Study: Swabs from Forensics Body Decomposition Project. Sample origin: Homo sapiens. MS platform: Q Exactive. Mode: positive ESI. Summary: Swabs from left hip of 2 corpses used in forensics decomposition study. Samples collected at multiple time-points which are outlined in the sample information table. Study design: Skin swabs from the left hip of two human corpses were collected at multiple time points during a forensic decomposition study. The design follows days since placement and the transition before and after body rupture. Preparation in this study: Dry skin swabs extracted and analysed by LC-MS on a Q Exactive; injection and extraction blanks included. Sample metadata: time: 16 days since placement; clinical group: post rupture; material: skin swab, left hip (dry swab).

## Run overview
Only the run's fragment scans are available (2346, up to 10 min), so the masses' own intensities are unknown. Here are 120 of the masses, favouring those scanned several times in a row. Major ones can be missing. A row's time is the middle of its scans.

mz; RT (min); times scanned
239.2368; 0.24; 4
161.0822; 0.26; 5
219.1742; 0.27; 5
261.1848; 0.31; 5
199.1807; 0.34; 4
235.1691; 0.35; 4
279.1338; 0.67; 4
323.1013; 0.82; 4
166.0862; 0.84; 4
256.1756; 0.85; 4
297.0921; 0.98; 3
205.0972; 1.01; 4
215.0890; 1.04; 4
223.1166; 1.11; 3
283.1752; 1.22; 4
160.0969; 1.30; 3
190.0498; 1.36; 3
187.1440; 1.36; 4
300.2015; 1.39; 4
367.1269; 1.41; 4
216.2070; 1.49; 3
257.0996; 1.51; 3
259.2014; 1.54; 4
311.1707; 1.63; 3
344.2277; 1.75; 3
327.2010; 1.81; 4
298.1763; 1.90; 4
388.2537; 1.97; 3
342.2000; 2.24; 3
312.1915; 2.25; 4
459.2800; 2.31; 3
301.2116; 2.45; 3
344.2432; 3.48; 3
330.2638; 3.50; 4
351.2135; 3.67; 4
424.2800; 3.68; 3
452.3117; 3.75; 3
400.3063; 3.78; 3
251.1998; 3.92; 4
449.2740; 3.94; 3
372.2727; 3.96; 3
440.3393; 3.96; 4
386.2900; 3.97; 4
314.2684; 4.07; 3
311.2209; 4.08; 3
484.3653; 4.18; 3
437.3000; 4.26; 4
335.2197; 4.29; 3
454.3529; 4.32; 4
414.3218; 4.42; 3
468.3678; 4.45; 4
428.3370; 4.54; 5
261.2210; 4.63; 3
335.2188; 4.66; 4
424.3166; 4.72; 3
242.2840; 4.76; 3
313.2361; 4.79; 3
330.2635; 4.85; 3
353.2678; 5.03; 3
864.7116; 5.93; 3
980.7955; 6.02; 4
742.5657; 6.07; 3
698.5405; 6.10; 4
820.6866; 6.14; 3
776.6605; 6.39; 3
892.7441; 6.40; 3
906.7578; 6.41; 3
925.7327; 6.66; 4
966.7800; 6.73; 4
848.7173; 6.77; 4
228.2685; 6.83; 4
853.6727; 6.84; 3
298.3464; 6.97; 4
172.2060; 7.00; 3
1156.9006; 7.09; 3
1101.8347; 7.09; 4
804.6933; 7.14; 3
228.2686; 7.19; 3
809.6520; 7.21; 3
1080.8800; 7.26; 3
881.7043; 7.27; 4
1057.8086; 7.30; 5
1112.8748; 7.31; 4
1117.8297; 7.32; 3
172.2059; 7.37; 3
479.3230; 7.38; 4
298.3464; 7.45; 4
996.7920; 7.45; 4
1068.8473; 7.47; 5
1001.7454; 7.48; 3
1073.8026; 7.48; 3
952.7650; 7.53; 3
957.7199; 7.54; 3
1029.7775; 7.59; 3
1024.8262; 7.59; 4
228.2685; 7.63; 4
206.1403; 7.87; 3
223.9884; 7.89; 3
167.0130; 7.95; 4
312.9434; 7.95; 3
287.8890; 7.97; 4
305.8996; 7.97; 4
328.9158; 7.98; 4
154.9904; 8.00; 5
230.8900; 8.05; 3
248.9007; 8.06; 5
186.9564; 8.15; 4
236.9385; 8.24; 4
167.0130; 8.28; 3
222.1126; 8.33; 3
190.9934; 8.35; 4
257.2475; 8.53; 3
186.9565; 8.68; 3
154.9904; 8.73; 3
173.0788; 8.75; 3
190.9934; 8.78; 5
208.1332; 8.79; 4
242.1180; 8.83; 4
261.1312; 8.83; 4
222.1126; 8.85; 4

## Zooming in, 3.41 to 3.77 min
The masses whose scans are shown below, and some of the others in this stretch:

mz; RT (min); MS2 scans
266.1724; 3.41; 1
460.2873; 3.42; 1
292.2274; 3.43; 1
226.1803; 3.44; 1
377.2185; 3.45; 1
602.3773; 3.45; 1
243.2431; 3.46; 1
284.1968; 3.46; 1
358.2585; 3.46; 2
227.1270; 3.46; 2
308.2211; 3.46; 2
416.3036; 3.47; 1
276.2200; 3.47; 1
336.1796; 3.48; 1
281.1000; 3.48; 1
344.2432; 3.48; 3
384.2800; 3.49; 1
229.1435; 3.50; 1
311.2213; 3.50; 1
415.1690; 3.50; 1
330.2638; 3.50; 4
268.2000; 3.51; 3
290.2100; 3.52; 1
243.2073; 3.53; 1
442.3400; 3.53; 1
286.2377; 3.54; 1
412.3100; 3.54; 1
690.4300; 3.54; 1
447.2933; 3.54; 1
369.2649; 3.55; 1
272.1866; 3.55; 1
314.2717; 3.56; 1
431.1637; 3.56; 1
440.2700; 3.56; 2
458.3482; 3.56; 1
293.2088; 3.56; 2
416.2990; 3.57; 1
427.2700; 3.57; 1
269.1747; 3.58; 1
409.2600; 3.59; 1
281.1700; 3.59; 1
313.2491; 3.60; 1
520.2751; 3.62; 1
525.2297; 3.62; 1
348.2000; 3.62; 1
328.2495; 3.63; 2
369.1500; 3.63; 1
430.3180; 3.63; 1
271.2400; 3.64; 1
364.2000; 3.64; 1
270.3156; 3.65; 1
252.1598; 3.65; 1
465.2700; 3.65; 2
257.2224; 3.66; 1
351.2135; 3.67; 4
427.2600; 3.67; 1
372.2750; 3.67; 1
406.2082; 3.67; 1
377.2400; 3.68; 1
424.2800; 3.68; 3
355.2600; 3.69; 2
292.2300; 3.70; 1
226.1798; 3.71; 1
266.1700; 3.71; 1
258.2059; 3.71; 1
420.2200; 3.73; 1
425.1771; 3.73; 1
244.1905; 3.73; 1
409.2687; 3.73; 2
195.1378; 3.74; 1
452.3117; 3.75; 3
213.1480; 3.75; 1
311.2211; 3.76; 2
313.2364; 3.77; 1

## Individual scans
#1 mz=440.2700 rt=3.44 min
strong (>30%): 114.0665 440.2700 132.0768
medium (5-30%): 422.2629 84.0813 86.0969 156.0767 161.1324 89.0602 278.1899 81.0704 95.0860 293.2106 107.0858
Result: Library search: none. Formula: undetermined. By mass alone: 161.1324 C12H17+, 156.0767 C6H10N3O2+, 107.0858 C8H11+, 95.0860 C7H11+, 89.0602 C4H9O2+, 86.0969 C5H12N+, 84.0813 C5H10N+, 81.0704 C6H9+.

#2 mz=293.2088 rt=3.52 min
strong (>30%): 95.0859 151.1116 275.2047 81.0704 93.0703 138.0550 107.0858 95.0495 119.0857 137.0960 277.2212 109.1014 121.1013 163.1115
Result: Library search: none. Formula: undetermined. By mass alone: 109.1014 C8H13+, 95.0859 C7H11+, 93.0703 C7H9+, 81.0704 C6H9+.

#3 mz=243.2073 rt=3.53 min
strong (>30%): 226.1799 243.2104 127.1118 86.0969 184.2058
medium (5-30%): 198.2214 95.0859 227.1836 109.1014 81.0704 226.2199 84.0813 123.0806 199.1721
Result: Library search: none. Candidate ion formulas, none certain: C13H27N2O2+, score 0.75. The first would be C13H26N2O2 as [M+H]+. Assuming C13H27N2O2+: peaks explained: 226.1799 C13H24NO2+, 184.2058 C12H26N+, 127.1118 C8H15O+, 123.0806 C8H11O+, 109.1014 C8H13+, 95.0859 C7H11+, 86.0969 C5H12N+, 84.0813 C5H10N+, 81.0704 C6H9+.

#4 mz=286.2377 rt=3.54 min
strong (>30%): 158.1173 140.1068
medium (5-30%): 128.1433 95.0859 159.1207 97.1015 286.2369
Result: Likely formula C16H31NO3 ([M+H]+, ion C16H32NO3+).
Peaks: 286.2369: precursor | 158.1173: C8H16NO2+ | 140.1068: C8H14NO+ | 128.1433: C8H18N+ | 97.1015: C7H13+ | 95.0859: C7H11+

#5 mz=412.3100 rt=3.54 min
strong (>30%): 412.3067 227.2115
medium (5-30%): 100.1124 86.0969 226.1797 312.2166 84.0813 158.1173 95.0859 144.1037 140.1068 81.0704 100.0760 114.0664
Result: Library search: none. Formula: undetermined. By mass alone: 100.1124 C6H14N+, 100.0760 C5H10NO+, 95.0859 C7H11+, 86.0969 C5H12N+, 84.0813 C5H10N+, 81.0704 C6H9+.

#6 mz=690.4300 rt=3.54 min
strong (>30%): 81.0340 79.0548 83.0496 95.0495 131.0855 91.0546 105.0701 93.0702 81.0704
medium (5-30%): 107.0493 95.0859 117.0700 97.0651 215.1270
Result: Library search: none. Candidate ion formulas, none certain: C35H65NO10P+, score 0.10. By mass alone: 131.0855 C10H11+, 117.0700 C9H9+, 107.0493 C7H7O+, 105.0701 C8H9+, 97.0651 C6H9O+, 95.0859 C7H11+, 95.0495 C6H7O+, 93.0702 C7H9+, 91.0546 C7H7+, 83.0496 C5H7O+, 81.0704 C6H9+, 81.0340 C5H5O+, 79.0548 C6H7+.

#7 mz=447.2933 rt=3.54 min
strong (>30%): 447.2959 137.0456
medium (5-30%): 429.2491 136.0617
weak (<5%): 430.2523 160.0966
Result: [M+Na]+ of C21H44O8; a weak lead is PPG (7), CC(O)COC(C)COC(C)COC(C)COC(C)COC(C)COC(C)CO or something close to it. Another ion of the same compound would help confirm this.
Peaks: 447.2959: precursor | 137.0456: C4H9O5+

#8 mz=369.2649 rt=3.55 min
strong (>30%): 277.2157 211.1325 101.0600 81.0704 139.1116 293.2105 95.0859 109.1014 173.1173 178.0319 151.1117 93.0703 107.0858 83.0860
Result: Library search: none. Formula: undetermined. By mass alone: 109.1014 C8H13+, 107.0858 C8H11+, 101.0600 C5H9O2+, 95.0859 C7H11+, 93.0703 C7H9+, 83.0860 C6H11+, 81.0704 C6H9+.

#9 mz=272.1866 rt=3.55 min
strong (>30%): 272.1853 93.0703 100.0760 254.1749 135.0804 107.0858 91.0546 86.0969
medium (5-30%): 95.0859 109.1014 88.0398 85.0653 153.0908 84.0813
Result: Ion formula probably C14H26NO4+.
Peaks: 272.1853: precursor | 254.1749: C14H24NO3+ (loss of H2O) | 153.0908: C9H13O2+ | 135.0804: C9H11O+ | 109.1014: C8H13+ | 107.0858: C8H11+ | 100.0760: C5H10NO+ | 95.0859: C7H11+ | 93.0703: C7H9+ | 91.0546: C7H7+ | 88.0398: C3H6NO2+ | 86.0969: C5H12N+ | 85.0653: C5H9O+ | 84.0813: C5H10N+

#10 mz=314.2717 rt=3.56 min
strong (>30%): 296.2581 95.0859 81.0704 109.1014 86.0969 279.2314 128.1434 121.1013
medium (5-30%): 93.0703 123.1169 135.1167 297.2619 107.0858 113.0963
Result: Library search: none. Formula: undetermined. By mass alone: 109.1014 C8H13+, 107.0858 C8H11+, 95.0859 C7H11+, 93.0703 C7H9+, 86.0969 C5H12N+, 81.0704 C6H9+.

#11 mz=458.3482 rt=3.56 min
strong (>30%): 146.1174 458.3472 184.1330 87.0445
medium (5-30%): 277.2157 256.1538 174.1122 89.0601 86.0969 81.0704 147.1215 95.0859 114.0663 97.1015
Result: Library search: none. Candidate ion formulas, none certain: C25H48NO6+, score 0.89. The first would be C25H47NO6 as [M+H]+. Assuming C25H48NO6+: assigned ions: 256.1538 C13H22NO4+, 184.1330 C10H18NO2+, 174.1122 C8H16NO3+, 146.1174 C7H16NO2+, 97.1015 C7H13+, 95.0859 C7H11+, 87.0445 C4H7O2+, 86.0969 C5H12N+, 81.0704 C6H9+.

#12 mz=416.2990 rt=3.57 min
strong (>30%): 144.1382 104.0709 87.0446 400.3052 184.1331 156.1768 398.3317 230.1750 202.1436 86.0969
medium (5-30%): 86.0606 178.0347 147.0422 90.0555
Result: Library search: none. Candidate ion formulas, none certain: C22H42NO6+, score 0.37. By mass alone: 104.0709 C4H10NO2+, 90.0555 C3H8NO2+, 87.0446 C4H7O2+, 86.0969 C5H12N+, 86.0606 C4H8NO+.

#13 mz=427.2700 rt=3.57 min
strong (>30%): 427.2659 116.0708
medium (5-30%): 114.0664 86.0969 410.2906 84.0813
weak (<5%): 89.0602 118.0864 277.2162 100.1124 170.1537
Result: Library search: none. Candidate ion formulas, none certain: C24H35N4O3+, score 0.15. By mass alone: 118.0864 C5H12NO2+, 116.0708 C5H10NO2+, 89.0602 C4H9O2+, 86.0969 C5H12N+, 84.0813 C5H10N+.

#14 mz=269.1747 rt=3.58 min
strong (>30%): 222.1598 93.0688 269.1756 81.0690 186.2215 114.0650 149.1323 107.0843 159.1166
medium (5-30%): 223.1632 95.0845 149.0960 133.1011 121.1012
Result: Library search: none. Formula: undetermined. By mass alone: 149.1323 C11H17+, 133.1011 C10H13+, 121.1012 C9H13+.

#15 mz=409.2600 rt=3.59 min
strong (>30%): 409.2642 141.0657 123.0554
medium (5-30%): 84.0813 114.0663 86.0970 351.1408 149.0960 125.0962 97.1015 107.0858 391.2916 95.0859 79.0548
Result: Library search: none. Candidate ion formulas, none certain: C24H33N4O2+, score 0.26. By mass alone: 141.0657 C6H9N2O2+, 107.0858 C8H11+, 97.1015 C7H13+, 95.0859 C7H11+, 86.0970 C5H12N+, 84.0813 C5H10N+, 79.0548 C6H7+.

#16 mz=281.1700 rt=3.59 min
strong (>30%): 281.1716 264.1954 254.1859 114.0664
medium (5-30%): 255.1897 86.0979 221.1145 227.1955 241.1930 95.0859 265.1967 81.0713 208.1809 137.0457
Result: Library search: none. Formula: undetermined. By mass alone: 95.0859 C7H11+.

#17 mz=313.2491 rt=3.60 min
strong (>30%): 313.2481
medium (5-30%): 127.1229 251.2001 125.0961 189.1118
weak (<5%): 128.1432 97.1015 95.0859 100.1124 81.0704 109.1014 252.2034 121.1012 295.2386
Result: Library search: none. Candidate ion formulas, none certain: C17H33N2O3+, score 0.78. The first would be C17H32N2O3 as [M+H]+. Assuming C17H33N2O3+: assigned product ions: 295.2386 C17H31N2O2+, 251.2001 C16H27O2+, 128.1432 C8H18N+, 127.1229 C7H15N2+, 125.0961 C8H13O+, 121.1012 C9H13+, 109.1014 C8H13+, 100.1124 C6H14N+, 97.1015 C7H13+, 95.0859 C7H11+, 81.0704 C6H9+. Losses from the precursor: H2O to 295.2386.

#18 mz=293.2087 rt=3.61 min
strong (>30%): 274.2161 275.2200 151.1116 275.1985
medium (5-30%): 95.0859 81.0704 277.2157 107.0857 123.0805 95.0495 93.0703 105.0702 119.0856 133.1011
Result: Ion formula probably C18H29O3+. A better scan would help confirm this.
Peaks: 151.1116: C10H15O+ | 133.1011: C10H13+ | 123.0805: C8H11O+ | 119.0856: C9H11+ | 107.0857: C8H11+ | 105.0702: C8H9+ | 95.0859: C7H11+ | 95.0495: C6H7O+ | 93.0703: C7H9+ | 81.0704: C6H9+

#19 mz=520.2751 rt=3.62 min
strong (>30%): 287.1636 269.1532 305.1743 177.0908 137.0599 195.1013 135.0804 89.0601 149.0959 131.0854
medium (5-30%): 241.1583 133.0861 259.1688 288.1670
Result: The ion is C24H42NO11+.
Peaks: 269.1532: C18H21O2+ | 259.1688: C17H23O2+ | 241.1583: C17H21O+ | 195.1013: C11H15O3+ | 177.0908: C11H13O2+ | 149.0959: C10H13O+ | 137.0599: C8H9O2+ | 135.0804: C9H11O+ | 133.0861: C6H13O3+ | 131.0854: C10H11+ | 89.0601: C4H9O2+

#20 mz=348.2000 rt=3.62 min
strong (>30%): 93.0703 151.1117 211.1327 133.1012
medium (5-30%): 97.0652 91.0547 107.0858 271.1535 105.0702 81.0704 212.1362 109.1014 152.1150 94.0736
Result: Likely formula C16H26O7 ([M+NH4]+, ion C16H30NO7+).
Peaks: 271.1535: C14H23O5+ (loss of C2H7NO2) | 211.1327: C12H19O3+ | 151.1117: C10H15O+ | 133.1012: C10H13+ | 109.1014: C8H13+ | 107.0858: C8H11+ | 105.0702: C8H9+ | 97.0652: C6H9O+ | 93.0703: C7H9+ | 91.0547: C7H7+ | 81.0704: C6H9+

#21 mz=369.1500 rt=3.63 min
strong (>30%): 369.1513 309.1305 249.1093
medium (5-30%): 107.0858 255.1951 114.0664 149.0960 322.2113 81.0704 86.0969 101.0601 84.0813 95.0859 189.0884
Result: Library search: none. Formula: undetermined. Losses from the precursor: C2H4O2 to 309.1305, C6H12O6 to 189.0884. By mass alone: 107.0858 C8H11+, 101.0601 C5H9O2+, 95.0859 C7H11+, 86.0969 C5H12N+, 84.0813 C5H10N+, 81.0704 C6H9+.

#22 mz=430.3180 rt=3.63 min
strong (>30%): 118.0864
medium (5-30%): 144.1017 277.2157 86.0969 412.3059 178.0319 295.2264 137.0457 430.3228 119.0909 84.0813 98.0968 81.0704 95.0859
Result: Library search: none. Candidate ion formulas, none certain: C23H44NO6+, score 0.48. By mass alone: 118.0864 C5H12NO2+, 98.0968 C6H12N+, 95.0859 C7H11+, 86.0969 C5H12N+, 84.0813 C5H10N+, 81.0704 C6H9+.

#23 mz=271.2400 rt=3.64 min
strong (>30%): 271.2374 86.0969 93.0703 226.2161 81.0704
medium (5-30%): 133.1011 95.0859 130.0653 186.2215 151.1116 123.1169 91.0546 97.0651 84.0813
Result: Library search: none. Formula: undetermined. By mass alone: 133.1011 C10H13+, 123.1169 C9H15+, 97.0651 C6H9O+, 95.0859 C7H11+, 93.0703 C7H9+, 86.0969 C5H12N+, 84.0813 C5H10N+, 81.0704 C6H9+.

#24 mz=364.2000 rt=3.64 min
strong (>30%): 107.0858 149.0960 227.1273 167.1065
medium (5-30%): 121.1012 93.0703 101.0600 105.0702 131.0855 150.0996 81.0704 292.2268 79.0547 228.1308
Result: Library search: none. Formula: undetermined. By mass alone: 131.0855 C10H11+, 121.1012 C9H13+, 107.0858 C8H11+, 105.0702 C8H9+, 101.0600 C5H9O2+, 93.0703 C7H9+, 81.0704 C6H9+, 79.0547 C6H7+.

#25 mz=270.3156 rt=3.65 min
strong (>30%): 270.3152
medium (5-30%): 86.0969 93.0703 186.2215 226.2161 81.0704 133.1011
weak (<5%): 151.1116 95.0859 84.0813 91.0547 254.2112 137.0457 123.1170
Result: Ion formula probably C18H40N+. A better scan would help confirm this.

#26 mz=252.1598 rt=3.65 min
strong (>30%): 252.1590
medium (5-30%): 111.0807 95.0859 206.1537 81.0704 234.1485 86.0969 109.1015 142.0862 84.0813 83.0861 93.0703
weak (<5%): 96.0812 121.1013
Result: Likely formula C14H21NO3 ([M+H]+, ion C14H22NO3+).
Peaks: 252.1590: precursor | 234.1485: C14H20NO2+ (loss of H2O) | 206.1537: C13H20NO+ (loss of CH2O2) | 142.0862: C7H12NO2+ | 121.1013: C9H13+ | 111.0807: C7H11O+ | 109.1015: C8H13+ | 96.0812: C6H10N+ | 95.0859: C7H11+ | 93.0703: C7H9+ | 86.0969: C5H12N+ | 84.0813: C5H10N+ | 83.0861: C6H11+ | 81.0704: C6H9+

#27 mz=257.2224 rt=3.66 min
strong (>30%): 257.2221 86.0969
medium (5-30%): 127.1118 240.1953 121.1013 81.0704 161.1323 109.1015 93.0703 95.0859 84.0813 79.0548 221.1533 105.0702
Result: Ion formula probably C14H29N2O2+.
Peaks: 257.2221: precursor | 240.1953: C14H26NO2+ (loss of NH3) | 161.1323: C12H17+ | 127.1118: C8H15O+ | 121.1013: C9H13+ | 109.1015: C8H13+ | 105.0702: C8H9+ | 95.0859: C7H11+ | 93.0703: C7H9+ | 86.0969: C5H12N+ | 84.0813: C5H10N+ | 81.0704: C6H9+ | 79.0548: C6H7+

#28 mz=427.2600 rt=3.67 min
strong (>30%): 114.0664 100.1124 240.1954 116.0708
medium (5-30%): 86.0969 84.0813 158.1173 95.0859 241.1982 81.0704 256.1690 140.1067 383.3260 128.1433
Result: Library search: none. Formula: undetermined. By mass alone: 128.1433 C8H18N+, 116.0708 C5H10NO2+, 100.1124 C6H14N+, 95.0859 C7H11+, 86.0969 C5H12N+, 84.0813 C5H10N+, 81.0704 C6H9+.

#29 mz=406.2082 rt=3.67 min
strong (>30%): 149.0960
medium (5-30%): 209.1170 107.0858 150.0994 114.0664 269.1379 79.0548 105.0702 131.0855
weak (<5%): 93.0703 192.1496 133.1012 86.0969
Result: Likely formula C18H28O9 ([M+NH4]+, ion C18H32NO9+).
Peaks: 269.1379: C14H21O5+ | 209.1170: C12H17O3+ | 149.0960: C10H13O+ | 133.1012: C10H13+ | 131.0855: C10H11+ | 107.0858: C8H11+ | 105.0702: C8H9+ | 93.0703: C7H9+ | 79.0548: C6H7+
Possible structures for C18H28O9 [M+NH4]+ (probability): CC(=O)OCC(OC(C)=O)C1(C)CCC(C(C)(COC(C)=O)OC(C)=O)O1: 0.11 | none of these: 0.89

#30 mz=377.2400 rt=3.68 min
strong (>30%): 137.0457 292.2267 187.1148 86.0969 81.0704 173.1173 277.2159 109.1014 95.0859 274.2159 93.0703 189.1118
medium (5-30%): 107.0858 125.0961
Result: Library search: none. Formula: undetermined. By mass alone: 109.1014 C8H13+, 107.0858 C8H11+, 95.0859 C7H11+, 93.0703 C7H9+, 86.0969 C5H12N+, 81.0704 C6H9+.

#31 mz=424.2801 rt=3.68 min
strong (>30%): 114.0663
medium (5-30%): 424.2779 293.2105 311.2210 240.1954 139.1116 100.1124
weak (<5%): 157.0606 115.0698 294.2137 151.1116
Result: Ion formula probably C22H38N3O5+.
Peaks: 424.2779: precursor | 293.2105: C18H29O3+ | 240.1954: C14H26NO2+ | 157.0606: C6H9N2O3+ | 151.1116: C10H15O+ | 139.1116: C9H15O+ | 114.0663: C4H8N3O+ | 100.1124: C6H14N+

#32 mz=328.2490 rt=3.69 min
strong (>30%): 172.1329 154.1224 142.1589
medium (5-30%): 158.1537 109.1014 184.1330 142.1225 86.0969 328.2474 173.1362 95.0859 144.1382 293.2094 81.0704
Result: The ion is C18H34NO4+.
Peaks: 328.2474: precursor | 184.1330: C10H18NO2+ | 172.1329: C9H18NO2+ | 158.1537: C9H20NO+ | 154.1224: C9H16NO+ | 144.1382: C8H18NO+ | 142.1589: C9H20N+ | 142.1225: C8H16NO+ | 109.1014: C8H13+ | 95.0859: C7H11+ | 86.0969: C5H12N+ | 81.0704: C6H9+

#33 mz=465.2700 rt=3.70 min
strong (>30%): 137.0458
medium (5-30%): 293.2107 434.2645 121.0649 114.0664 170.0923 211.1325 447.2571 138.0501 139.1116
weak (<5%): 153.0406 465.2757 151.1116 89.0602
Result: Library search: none. Candidate ion formulas, none certain: C23H37N4O6+, score 0.43. By mass alone: 170.0923 C7H12N3O2+.

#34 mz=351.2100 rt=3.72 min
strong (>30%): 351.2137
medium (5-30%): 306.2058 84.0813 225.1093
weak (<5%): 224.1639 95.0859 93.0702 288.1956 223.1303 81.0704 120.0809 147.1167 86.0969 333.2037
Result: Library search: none. Formula: undetermined. By mass alone: 147.1167 C11H15+, 120.0809 C8H10N+, 95.0859 C7H11+, 93.0702 C7H9+, 86.0969 C5H12N+, 84.0813 C5H10N+, 81.0704 C6H9+.

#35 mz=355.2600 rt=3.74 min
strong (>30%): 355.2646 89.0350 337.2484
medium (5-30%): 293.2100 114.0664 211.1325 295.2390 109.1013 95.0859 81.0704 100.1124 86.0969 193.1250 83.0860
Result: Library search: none. Candidate ion formulas, none certain: C19H35N2O4+, score 0.75. The first would be C19H34N2O4 as [M+H]+. Assuming C19H35N2O4+: peaks explained: 337.2484 C19H33N2O3+, 295.2390 C17H31N2O2+, 293.2100 C18H29O3+, 211.1325 C12H19O3+, 109.1013 C8H13+, 100.1124 C6H14N+, 95.0859 C7H11+, 89.0350 C2H5N2O2+, 86.0969 C5H12N+, 83.0860 C6H11+, 81.0704 C6H9+. Losses from the precursor: C2H4O2 to 295.2390.

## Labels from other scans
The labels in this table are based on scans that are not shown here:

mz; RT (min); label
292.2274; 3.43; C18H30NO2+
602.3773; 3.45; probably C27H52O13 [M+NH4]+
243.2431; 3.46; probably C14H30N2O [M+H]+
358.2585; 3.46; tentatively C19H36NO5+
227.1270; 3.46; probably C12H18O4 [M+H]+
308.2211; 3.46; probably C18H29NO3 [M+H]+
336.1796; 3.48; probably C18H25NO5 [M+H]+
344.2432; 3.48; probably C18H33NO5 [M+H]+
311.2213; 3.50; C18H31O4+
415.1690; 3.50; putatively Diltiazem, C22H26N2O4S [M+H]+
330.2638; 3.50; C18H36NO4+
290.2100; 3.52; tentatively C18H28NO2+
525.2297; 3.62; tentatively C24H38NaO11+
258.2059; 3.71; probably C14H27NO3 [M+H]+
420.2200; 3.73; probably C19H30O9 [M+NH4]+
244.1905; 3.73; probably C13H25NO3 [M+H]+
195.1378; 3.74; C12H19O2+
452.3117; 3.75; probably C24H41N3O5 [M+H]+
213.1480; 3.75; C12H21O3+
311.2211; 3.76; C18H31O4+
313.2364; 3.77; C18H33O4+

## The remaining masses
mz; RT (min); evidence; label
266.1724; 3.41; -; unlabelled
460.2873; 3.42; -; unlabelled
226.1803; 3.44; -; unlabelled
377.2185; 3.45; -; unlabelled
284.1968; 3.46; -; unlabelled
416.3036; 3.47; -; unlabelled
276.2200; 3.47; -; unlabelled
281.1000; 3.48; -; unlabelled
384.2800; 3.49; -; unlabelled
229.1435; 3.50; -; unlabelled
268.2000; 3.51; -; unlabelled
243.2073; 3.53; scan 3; unlabelled
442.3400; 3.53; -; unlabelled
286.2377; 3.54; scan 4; probably C16H31NO3 [M+H]+
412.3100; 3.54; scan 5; unlabelled
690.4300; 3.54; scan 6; unlabelled
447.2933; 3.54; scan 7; tentatively PPG (7) or an isomer, C21H44O8 [M+Na]+, usually a lab contaminant
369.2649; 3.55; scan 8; unlabelled
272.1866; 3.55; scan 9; tentatively C14H26NO4+
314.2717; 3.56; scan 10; unlabelled
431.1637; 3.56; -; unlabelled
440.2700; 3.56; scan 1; unlabelled
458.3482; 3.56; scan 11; unlabelled
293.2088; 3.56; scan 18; tentatively C18H29O3+
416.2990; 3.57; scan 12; unlabelled
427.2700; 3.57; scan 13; unlabelled
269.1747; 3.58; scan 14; unlabelled
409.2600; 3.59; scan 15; unlabelled
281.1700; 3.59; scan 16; unlabelled
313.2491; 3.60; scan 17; unlabelled
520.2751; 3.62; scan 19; C24H42NO11+
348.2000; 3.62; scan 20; probably C16H26O7 [M+NH4]+
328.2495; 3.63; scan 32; C18H34NO4+
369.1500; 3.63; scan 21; unlabelled
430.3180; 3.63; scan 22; unlabelled
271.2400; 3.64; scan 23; unlabelled
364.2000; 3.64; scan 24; unlabelled
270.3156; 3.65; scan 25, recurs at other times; tentatively C18H40N+ (perhaps background, or a peak's tail)
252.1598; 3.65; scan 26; probably C14H21NO3 [M+H]+
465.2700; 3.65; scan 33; unlabelled
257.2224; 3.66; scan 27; tentatively C14H29N2O2+
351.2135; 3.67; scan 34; unlabelled
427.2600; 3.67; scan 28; unlabelled
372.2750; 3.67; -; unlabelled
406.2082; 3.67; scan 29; probably C18H28O9 [M+NH4]+
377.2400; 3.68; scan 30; unlabelled
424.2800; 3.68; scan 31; tentatively C22H38N3O5+
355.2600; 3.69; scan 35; unlabelled
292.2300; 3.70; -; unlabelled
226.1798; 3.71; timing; probably [M+H-H2O]+ of the molecule that gives 244.1905 (C13H25NO3)
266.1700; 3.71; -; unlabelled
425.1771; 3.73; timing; probably [M+Na]+ of the molecule that gives 420.2200 (C19H30O9)
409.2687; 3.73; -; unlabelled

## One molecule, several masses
- At 3.73 min, 2 masses probably come from one molecule, C19H30O9: 420.2200 [M+NH4]+ and 425.1771 [M+Na]+.
- At 3.73 min, 2 masses probably come from one molecule, C13H25NO3: 244.1905 [M+H]+ and 226.1798 [M+H-H2O]+.